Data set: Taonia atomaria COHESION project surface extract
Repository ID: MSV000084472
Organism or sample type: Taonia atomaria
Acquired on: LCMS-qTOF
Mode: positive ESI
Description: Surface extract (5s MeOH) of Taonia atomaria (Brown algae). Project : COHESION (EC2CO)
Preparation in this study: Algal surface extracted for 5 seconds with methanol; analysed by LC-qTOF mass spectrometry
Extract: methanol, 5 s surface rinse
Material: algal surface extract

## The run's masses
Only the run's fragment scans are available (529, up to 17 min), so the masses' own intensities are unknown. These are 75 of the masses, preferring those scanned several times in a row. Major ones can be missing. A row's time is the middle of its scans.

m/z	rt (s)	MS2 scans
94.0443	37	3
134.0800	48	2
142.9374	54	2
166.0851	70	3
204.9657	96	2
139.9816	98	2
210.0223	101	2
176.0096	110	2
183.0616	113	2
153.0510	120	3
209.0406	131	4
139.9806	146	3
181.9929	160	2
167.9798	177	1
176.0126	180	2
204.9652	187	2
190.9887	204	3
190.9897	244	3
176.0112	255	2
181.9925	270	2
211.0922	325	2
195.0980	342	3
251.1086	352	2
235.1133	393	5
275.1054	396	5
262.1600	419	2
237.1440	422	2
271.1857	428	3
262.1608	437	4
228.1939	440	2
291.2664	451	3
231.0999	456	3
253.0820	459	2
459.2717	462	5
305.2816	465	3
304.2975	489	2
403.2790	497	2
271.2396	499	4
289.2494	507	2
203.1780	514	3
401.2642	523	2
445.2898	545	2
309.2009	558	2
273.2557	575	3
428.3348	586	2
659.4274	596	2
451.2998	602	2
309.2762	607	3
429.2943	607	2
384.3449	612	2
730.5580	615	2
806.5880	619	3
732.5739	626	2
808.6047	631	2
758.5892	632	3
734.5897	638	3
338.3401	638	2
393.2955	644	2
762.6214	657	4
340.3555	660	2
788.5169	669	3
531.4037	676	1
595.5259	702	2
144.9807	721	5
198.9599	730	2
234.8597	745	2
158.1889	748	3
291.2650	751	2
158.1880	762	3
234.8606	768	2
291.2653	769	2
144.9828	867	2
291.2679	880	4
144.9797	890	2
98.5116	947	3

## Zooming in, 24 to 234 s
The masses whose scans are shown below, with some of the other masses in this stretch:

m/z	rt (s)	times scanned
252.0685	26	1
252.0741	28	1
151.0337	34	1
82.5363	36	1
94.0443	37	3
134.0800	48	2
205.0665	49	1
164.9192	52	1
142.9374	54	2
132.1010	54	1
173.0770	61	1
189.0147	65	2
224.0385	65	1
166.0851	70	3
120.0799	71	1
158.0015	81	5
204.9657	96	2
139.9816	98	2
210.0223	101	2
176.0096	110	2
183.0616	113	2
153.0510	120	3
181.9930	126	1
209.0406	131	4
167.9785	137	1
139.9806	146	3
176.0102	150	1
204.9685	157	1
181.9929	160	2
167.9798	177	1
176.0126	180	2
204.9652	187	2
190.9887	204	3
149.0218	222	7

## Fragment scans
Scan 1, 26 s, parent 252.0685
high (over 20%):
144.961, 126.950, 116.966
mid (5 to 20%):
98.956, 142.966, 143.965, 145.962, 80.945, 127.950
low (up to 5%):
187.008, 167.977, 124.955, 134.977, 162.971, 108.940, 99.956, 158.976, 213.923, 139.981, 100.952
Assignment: Reads as inorganic or metal-containing ion. (p = 0.80)

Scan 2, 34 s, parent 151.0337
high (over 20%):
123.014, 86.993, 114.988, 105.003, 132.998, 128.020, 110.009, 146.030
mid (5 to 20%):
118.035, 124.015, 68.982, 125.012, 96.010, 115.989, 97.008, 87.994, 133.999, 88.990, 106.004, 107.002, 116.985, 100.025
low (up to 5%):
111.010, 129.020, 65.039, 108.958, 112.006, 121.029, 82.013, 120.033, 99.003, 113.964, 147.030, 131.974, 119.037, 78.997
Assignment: Probably not a sample metabolite as such: magnesium adduct ion, MgC5H7N2O2+. A better scan would help confirm this. (p = 0.73)

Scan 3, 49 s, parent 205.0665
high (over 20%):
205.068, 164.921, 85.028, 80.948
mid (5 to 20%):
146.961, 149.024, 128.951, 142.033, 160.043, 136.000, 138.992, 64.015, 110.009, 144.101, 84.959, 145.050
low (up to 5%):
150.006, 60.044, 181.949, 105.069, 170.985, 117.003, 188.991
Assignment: Ion formula C6H14NaO6+; adduct and structure open. Much of the strong signal is not assigned to this ion.

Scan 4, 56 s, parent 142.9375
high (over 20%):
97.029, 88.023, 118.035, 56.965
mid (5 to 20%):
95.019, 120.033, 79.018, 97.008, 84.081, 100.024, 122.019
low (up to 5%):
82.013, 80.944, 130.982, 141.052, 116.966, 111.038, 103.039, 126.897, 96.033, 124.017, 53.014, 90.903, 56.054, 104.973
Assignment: No formula scored well. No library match.

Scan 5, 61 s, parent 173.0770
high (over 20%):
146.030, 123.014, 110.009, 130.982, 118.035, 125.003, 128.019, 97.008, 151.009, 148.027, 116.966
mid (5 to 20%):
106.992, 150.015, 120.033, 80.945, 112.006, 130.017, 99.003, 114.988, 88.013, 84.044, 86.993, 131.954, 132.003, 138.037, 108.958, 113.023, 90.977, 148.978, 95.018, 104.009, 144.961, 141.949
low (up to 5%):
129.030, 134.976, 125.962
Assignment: No formula scored well. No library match.

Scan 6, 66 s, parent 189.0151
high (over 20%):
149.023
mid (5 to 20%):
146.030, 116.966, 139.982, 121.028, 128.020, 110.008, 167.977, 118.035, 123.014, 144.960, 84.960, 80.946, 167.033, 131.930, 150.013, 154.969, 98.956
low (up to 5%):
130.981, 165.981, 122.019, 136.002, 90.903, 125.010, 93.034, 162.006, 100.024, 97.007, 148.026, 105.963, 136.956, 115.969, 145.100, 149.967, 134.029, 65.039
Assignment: Best ion formula, uncertain: C8H6NaO4+. Much of the strong signal is not assigned to this ion.

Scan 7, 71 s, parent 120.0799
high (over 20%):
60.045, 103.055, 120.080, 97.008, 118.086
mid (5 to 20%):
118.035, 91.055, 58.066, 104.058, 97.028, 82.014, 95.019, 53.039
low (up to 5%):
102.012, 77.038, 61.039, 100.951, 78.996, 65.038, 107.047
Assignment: Ion formula C8H10N+; adduct and structure open. May be an in-source fragment.

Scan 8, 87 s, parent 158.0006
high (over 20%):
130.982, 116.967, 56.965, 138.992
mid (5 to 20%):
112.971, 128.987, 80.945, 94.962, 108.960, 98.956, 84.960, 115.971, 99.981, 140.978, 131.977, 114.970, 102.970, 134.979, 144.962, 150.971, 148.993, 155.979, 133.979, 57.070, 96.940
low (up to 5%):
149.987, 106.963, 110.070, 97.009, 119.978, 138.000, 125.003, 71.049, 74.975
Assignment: Reads as inorganic or metal-containing ion. (p = 0.80)

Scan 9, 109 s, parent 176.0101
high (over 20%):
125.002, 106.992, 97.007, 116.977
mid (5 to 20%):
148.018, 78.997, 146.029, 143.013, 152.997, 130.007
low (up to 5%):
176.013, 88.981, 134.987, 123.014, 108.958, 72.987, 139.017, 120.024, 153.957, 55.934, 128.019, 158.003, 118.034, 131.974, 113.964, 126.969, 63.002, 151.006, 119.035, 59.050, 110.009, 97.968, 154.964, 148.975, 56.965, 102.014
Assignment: Candidate ion formulas, none certain: C4H6N3O3S+, score 0.42; C5H7NO4P+, score 0.09. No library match.

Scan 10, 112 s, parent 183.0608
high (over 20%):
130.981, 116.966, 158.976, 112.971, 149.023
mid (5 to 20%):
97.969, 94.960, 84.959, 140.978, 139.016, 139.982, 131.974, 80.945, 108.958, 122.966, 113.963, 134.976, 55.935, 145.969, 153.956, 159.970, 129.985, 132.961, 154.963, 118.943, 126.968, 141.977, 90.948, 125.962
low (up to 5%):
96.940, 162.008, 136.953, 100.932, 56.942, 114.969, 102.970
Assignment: Best ion formula, uncertain: C7H12NaO4+. The call may need more than this one scan. Much of the strong signal is not assigned to this ion.

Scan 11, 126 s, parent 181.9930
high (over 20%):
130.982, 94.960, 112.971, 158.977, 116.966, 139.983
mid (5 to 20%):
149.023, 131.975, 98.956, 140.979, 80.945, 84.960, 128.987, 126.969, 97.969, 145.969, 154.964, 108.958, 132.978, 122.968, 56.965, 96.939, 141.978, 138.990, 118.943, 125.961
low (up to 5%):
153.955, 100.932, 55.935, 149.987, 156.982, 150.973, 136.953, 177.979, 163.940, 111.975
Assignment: Reads as inorganic or metal-containing ion. (p = 0.80)

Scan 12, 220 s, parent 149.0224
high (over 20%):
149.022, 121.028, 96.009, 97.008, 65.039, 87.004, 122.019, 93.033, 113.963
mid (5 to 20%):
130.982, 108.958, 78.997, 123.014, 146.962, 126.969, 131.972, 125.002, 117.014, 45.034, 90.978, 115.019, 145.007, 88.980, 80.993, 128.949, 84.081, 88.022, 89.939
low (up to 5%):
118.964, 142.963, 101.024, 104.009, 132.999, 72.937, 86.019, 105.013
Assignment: Ion formula C8H5O3+; adduct and structure open.

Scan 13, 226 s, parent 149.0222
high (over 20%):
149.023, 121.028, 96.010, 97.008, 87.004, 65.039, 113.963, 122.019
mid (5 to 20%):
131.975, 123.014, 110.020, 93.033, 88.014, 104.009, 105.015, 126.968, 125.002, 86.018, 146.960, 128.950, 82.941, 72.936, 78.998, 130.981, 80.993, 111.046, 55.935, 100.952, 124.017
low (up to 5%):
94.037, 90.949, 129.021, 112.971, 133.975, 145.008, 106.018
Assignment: Ion formula C8H5O3+; adduct and structure open.

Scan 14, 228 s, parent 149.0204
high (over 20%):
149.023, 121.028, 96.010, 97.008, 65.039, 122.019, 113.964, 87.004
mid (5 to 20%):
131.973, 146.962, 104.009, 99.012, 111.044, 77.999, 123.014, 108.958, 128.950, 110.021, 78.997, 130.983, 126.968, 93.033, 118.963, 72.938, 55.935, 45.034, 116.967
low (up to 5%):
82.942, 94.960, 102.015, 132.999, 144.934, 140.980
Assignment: Ion formula C8H5O3+; adduct and structure open.

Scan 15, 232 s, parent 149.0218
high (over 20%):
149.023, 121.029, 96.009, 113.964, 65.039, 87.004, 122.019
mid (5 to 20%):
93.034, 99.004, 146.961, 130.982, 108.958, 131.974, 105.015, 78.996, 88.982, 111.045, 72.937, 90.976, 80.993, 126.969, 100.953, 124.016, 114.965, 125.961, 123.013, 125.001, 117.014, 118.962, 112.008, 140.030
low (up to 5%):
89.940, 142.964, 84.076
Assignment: Ion formula C8H5O3+; adduct and structure open. Much of the strong signal is not assigned to this ion.

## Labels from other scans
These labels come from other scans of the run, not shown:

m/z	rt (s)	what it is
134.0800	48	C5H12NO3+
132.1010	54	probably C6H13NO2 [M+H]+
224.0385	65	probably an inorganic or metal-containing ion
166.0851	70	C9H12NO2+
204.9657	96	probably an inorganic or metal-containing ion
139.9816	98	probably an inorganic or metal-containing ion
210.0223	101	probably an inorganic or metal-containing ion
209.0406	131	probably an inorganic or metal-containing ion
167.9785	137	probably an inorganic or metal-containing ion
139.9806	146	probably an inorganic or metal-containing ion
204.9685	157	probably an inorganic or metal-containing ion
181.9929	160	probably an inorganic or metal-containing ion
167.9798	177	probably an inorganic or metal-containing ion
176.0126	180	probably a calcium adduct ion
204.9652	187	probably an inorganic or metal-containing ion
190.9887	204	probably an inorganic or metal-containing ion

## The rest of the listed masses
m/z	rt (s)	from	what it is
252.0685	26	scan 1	probably an inorganic or metal-containing ion
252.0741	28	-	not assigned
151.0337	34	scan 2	probably a magnesium adduct ion
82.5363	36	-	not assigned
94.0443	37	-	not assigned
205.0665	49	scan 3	probably C6H14NaO6+ (the spectrum may be mixed)
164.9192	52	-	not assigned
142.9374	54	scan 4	not assigned
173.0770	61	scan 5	not assigned
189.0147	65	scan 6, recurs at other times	tentatively C8H6NaO4+ (the spectrum may be mixed) (perhaps background, or a peak's tail)
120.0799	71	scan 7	probably C8H10N+
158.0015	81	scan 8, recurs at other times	probably an inorganic or metal-containing ion (perhaps background, or a peak's tail)
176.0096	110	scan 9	not assigned
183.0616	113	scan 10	tentatively C7H12NaO4+ (the spectrum may be mixed)
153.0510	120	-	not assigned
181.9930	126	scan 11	probably an inorganic or metal-containing ion
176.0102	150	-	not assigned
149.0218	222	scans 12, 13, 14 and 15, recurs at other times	probably C8H5O3+ (perhaps background, or a peak's tail)